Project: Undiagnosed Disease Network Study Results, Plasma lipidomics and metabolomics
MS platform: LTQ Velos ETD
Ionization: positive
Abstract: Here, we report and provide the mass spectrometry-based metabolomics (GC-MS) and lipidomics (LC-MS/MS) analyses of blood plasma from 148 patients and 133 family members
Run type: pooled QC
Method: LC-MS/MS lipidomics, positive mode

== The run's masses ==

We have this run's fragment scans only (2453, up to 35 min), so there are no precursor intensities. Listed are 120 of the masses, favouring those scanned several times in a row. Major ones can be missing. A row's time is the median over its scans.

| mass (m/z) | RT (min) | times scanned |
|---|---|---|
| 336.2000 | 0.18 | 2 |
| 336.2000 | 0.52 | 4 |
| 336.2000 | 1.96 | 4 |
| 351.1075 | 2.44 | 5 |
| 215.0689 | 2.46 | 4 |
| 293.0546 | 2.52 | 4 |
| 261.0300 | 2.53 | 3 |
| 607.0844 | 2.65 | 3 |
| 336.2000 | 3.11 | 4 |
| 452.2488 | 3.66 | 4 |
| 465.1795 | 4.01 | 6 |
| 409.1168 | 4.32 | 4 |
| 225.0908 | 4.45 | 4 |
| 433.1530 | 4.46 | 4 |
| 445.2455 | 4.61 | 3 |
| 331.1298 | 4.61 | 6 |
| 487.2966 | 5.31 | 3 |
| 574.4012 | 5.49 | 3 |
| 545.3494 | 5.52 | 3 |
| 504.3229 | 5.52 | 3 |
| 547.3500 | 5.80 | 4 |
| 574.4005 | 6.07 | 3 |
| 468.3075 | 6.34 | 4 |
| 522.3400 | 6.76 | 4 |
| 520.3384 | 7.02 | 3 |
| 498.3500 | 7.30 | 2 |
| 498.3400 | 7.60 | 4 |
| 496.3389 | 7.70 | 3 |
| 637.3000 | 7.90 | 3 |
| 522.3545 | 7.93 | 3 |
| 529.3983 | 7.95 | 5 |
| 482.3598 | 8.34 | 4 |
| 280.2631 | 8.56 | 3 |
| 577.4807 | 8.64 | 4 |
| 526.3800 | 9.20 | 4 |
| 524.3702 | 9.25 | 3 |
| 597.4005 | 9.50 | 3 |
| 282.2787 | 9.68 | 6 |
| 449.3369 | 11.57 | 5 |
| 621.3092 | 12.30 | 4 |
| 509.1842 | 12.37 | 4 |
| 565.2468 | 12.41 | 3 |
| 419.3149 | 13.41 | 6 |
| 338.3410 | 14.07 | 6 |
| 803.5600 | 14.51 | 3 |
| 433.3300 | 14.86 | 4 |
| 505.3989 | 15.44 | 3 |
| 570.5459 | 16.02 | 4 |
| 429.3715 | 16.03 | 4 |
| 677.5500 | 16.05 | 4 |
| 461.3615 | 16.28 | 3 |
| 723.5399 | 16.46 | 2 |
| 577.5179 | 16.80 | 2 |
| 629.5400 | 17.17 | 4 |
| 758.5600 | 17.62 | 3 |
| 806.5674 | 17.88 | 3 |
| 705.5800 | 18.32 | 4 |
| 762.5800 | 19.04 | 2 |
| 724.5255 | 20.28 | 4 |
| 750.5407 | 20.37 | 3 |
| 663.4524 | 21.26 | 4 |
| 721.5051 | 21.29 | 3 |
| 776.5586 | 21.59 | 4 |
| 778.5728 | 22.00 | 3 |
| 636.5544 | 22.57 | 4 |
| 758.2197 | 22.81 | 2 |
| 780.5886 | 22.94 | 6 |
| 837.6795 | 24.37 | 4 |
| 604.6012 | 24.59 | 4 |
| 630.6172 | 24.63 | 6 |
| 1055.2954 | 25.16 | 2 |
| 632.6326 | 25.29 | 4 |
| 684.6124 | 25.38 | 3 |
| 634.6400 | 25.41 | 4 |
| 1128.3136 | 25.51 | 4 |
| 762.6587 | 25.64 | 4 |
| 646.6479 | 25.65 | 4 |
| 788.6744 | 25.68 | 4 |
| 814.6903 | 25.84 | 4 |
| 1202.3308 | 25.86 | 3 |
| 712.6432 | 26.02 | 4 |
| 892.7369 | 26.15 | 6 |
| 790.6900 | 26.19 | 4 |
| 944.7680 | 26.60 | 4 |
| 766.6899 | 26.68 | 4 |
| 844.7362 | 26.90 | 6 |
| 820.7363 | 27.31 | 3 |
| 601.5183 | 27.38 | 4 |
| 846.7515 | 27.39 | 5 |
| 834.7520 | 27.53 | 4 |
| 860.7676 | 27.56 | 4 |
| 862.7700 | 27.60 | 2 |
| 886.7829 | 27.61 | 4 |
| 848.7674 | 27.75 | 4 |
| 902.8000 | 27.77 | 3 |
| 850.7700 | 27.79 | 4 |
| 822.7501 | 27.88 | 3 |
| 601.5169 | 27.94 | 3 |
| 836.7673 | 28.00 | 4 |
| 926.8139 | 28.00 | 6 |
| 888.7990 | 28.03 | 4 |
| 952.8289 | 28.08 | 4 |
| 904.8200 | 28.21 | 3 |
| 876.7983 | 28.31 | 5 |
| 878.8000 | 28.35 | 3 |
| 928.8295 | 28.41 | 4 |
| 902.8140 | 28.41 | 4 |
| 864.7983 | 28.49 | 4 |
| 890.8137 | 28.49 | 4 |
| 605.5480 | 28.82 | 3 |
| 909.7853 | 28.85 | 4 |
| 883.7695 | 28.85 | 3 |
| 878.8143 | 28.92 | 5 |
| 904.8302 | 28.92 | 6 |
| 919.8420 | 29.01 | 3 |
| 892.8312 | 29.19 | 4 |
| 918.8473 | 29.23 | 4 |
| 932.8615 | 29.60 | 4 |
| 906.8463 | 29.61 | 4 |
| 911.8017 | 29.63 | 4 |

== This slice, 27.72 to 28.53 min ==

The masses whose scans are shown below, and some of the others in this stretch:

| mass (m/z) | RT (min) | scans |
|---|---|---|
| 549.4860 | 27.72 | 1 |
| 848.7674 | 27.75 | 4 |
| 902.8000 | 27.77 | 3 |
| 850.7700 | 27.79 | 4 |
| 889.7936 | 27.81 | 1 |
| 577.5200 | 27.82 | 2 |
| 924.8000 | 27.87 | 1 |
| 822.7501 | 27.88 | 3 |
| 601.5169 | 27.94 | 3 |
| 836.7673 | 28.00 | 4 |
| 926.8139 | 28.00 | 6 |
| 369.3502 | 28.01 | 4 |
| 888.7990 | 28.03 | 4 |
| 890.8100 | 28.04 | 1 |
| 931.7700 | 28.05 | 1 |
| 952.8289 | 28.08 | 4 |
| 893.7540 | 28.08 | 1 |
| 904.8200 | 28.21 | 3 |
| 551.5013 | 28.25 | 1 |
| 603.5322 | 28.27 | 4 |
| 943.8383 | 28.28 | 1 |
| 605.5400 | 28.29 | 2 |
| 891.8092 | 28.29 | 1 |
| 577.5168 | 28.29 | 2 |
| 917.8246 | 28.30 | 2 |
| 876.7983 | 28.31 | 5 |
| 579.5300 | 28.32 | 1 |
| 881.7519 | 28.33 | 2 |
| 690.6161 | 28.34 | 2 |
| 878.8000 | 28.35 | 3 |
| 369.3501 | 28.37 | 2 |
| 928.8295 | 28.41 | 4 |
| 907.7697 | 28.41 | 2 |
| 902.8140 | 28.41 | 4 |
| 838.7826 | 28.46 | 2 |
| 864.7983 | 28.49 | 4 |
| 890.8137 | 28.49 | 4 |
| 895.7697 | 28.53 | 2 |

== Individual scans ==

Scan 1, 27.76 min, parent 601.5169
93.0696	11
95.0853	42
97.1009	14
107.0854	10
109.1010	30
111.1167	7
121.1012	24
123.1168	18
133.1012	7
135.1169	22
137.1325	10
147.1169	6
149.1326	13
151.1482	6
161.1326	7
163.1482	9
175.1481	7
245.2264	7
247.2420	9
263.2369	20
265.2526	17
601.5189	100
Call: Ion formula probably C39H69O4+.
Fragment ions:
- 93.0696: C7H9+
- 95.0853: C7H11+
- 97.1009: C7H13+
- 107.0854: C8H11+
- 109.1010: C8H13+
- 111.1167: C8H15+
- 121.1012: C9H13+
- 123.1168: C9H15+
- 133.1012: C10H13+
- 135.1169: C10H15+
- 137.1325: C10H17+
- 147.1169: C11H15+
- 149.1326: C11H17+
- 151.1482: C11H19+
- 161.1326: C12H17+
- 163.1482: C12H19+
- 175.1481: C13H19+
- 245.2264: C18H29+
- 247.2420: C18H31+
- 263.2369: C18H31O+
- 265.2526: C18H33O+
- 601.5189: C39H69O4+ (precursor)

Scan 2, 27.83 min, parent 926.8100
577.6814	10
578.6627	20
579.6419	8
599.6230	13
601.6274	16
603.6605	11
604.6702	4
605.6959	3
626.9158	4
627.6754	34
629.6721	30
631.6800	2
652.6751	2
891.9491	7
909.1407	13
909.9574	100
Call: Ion formula probably C59H108NO6+. This scan alone may not settle the call.

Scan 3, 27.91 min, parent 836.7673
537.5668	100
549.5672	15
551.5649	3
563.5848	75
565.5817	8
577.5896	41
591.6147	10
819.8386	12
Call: The ion is C52H102NO6+. This scan alone may not settle the call.

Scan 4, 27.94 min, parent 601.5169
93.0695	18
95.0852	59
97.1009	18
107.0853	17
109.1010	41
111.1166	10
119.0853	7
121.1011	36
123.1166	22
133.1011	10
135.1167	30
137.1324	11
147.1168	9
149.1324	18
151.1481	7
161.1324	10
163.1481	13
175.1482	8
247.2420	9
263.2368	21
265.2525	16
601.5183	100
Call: Ion formula probably C39H69O4+.
Fragment ions:
- 93.0695: C7H9+
- 95.0852: C7H11+
- 97.1009: C7H13+
- 107.0853: C8H11+
- 109.1010: C8H13+
- 111.1166: C8H15+
- 119.0853: C9H11+
- 121.1011: C9H13+
- 123.1166: C9H15+
- 133.1011: C10H13+
- 135.1167: C10H15+
- 137.1324: C10H17+
- 147.1168: C11H15+
- 149.1324: C11H17+
- 151.1481: C11H19+
- 161.1324: C12H17+
- 163.1481: C12H19+
- 175.1482: C13H19+
- 247.2420: C18H31+
- 263.2368: C18H31O+
- 265.2525: C18H33O+
- 601.5183: C39H69O4+ (precursor)

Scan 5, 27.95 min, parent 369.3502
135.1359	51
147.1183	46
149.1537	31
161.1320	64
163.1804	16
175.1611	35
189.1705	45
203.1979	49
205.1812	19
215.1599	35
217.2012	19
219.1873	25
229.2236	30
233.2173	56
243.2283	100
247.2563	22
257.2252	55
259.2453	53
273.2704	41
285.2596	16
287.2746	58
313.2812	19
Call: Ion formula probably C27H45+. This scan alone may not settle the call. Some main peaks are unassigned, so the spectrum may be mixed.

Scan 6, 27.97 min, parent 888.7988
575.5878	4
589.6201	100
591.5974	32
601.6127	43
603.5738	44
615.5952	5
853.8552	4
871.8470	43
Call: The ion is C56H106NO6+. This scan alone may not settle the call.

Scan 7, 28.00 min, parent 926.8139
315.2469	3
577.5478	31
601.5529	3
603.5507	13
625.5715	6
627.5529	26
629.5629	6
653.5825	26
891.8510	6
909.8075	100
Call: Ion formula probably C59H108NO6+. This scan alone may not settle the call.

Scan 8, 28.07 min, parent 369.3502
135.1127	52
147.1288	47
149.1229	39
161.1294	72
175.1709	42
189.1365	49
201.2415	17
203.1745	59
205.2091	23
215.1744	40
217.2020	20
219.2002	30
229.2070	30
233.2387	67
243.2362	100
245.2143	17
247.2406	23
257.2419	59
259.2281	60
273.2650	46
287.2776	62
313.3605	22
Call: Ion formula probably C27H45+. This scan alone may not settle the call. Some main peaks are unassigned, so the spectrum may be mixed.

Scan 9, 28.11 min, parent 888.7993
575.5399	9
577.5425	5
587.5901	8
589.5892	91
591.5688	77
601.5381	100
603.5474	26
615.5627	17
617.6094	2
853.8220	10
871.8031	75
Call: C56H106NO6+; most likely C56H102O6 as [M+NH4]+. No structure assigned.
Fragment ions:
- 575.5399: C38H71O3+
- 589.5892: C40H77O2+
- 591.5688: C39H75O3+
- 601.5381: C36H73O6+

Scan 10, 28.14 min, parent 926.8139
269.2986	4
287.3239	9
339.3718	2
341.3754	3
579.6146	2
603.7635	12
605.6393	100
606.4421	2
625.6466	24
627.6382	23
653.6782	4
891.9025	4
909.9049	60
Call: The ion is C59H108NO6+. This scan alone may not settle the call.

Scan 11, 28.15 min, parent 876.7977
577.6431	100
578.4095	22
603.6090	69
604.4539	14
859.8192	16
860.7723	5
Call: The ion is C55H106NO6+. This scan alone may not settle the call. Some main peaks are unassigned, so the spectrum may be mixed.

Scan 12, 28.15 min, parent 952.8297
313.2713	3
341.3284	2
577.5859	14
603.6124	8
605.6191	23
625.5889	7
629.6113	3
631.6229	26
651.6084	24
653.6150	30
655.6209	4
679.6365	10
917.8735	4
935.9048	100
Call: Ion formula probably C61H110NO6+. Some main peaks are unassigned, so the spectrum may be mixed.

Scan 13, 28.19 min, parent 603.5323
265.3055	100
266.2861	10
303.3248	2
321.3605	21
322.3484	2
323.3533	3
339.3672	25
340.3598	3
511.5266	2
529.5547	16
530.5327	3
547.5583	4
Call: Ion formula probably C39H71O4+. This scan alone may not settle the call.

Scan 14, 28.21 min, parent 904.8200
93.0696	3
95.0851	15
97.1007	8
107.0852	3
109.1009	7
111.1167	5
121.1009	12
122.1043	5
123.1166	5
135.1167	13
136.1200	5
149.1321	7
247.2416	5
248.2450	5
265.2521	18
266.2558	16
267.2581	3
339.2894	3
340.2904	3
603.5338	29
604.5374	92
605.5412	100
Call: Ion formula probably C57H108NO6+. The selected precursor is its M+2 isotope peak.

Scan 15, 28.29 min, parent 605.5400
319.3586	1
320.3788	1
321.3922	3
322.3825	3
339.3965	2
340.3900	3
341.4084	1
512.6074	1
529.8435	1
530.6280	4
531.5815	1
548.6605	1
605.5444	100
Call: Ion formula probably C39H71O4+. The selected precursor is its M+2 isotope peak.

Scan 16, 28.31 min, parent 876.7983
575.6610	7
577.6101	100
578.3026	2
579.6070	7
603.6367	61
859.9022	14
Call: Ion formula probably C55H106NO6+.

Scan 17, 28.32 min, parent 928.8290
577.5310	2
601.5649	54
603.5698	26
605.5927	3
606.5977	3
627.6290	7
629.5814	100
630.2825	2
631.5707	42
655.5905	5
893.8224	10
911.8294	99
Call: Ion formula probably C59H110NO6+.
Fragment ions:
- 603.5698: C40H75O3+
- 627.6290: C40H83O4+
- 893.8224: C59H107NO4+•
- 911.8294: C59H109NO5+•

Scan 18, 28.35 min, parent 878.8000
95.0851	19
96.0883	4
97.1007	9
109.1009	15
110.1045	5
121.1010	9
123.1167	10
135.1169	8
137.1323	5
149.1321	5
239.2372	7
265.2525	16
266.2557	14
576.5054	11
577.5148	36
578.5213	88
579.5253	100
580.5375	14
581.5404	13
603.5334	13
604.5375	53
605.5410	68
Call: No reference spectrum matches. No formula scored well. Fragments with one fitting formula: 149.1321 C11H17+, 135.1169 C10H15+, 123.1167 C9H15+, 121.1010 C9H13+, 109.1009 C8H13+, 97.1007 C7H13+, 95.0851 C7H11+.

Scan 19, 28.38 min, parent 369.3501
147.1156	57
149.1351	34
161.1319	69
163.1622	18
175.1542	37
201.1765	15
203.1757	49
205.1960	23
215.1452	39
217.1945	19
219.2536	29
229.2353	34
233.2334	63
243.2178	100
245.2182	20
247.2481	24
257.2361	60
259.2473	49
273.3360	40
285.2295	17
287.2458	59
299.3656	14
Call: Ion formula probably C27H45+. This scan alone may not settle the call. Some main peaks are unassigned, so the spectrum may be mixed.

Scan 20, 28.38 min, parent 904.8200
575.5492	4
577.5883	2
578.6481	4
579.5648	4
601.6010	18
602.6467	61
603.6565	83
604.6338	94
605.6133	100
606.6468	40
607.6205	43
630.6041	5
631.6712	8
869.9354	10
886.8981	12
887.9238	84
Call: Ion formula probably C57H108NO6+. The selected precursor is its M+2 isotope peak.

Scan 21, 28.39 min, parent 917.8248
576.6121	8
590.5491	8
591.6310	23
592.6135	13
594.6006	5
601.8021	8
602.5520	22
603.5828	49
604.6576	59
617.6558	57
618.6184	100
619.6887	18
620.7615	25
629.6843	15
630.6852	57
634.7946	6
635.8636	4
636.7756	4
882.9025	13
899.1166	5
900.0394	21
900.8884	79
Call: Ion formula probably C57H109N2O6+. This ion alone may not settle the call.
Fragment ions:
- 590.5491: C38H72NO3+
- 602.5520: C39H72NO3+
- 603.5828: C39H75N2O2+
- 617.6558: C43H85O+
- 618.6184: C41H80NO2+

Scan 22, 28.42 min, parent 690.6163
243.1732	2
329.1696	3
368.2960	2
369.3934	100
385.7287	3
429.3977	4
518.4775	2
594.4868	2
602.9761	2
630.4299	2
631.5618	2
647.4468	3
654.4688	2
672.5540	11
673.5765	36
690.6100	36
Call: Ion formula probably C47H80NO2+. This scan alone may not settle the call.

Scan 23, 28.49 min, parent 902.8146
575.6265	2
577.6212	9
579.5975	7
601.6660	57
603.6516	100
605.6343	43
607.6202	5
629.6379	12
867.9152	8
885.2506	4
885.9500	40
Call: Ion formula probably C57H108NO6+.

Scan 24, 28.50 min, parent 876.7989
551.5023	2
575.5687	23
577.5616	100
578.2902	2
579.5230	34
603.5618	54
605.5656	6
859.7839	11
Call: The ion is C55H106NO6+. This scan alone may not settle the call.

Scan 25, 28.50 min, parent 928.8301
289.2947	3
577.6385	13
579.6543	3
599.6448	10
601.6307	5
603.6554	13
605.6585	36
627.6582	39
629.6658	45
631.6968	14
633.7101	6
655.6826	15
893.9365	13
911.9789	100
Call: Ion formula probably C59H110NO6+.

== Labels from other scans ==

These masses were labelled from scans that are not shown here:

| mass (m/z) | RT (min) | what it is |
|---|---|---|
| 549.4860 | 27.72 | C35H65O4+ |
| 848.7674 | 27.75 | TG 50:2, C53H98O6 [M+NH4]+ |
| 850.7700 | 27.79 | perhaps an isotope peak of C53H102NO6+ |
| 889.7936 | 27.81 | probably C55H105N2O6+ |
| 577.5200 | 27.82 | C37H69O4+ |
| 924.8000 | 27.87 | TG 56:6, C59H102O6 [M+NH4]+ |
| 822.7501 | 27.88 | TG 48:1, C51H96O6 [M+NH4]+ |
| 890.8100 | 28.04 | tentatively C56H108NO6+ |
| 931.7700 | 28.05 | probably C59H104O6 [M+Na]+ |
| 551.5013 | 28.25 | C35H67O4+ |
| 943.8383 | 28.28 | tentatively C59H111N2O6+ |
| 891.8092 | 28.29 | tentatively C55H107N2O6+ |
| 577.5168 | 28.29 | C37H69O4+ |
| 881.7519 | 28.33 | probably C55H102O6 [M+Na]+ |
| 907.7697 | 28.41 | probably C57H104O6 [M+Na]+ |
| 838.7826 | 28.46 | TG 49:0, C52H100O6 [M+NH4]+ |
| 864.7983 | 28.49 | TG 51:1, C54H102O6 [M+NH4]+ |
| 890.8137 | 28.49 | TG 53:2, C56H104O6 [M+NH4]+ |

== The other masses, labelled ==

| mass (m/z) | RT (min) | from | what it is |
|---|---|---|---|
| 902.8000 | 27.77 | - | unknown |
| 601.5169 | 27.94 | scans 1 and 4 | tentatively C39H69O4+ |
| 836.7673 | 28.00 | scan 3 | probably C52H102NO6+ |
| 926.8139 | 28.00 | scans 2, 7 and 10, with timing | probably [M+NH4]+ of the molecule that gives 931.7700 (C59H104O6) |
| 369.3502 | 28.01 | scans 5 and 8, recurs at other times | tentatively C27H45+ (the spectrum may be mixed) (perhaps background, or a peak's tail) |
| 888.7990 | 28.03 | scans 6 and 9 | probably C56H102O6 [M+NH4]+ |
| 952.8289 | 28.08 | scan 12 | tentatively C61H110NO6+ (the spectrum may be mixed) |
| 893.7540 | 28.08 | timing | probably [M+Na]+ of the molecule that gives 888.7990 (C56H102O6) |
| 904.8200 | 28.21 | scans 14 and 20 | perhaps an isotope peak of C57H108NO6+ |
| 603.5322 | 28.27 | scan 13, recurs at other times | tentatively C39H71O4+ (perhaps background, or a peak's tail) |
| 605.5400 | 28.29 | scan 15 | perhaps an isotope peak of C39H71O4+ |
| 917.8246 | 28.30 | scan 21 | tentatively C57H109N2O6+ |
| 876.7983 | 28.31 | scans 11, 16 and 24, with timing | probably [M+NH4]+ of the molecule that gives 881.7519 (C55H102O6) |
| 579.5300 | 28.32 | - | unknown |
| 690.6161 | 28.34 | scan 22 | tentatively C47H80NO2+ |
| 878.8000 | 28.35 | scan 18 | unknown |
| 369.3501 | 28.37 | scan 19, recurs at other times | tentatively C27H45+ (the spectrum may be mixed) (perhaps background, or a peak's tail) |
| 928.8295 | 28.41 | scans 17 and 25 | tentatively C59H110NO6+ |
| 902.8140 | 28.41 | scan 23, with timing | probably [M+NH4]+ of the molecule that gives 907.7697 (C57H104O6) |
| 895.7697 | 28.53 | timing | probably [M+Na]+ of the molecule that gives 890.8137 (TG 53:2) |

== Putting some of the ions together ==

- At 28.03 min, 2 masses probably come from one molecule, C56H102O6: 888.7990 [M+NH4]+ and 893.7540 [M+Na]+.
- At 28.05 min, 2 masses probably come from one molecule, C59H104O6: 931.7700 [M+Na]+ and 926.8139 [M+NH4]+.
- At 28.33 min, 2 masses probably come from one molecule, C55H102O6: 881.7519 [M+Na]+ and 876.7983 [M+NH4]+.
- At 28.41 min, 2 masses probably come from one molecule, C57H104O6: 907.7697 [M+Na]+ and 902.8140 [M+NH4]+.
- At 28.49 min, 2 masses probably come from one molecule, TG 53:2 (C56H104O6): 890.8137 [M+NH4]+ and 895.7697 [M+Na]+.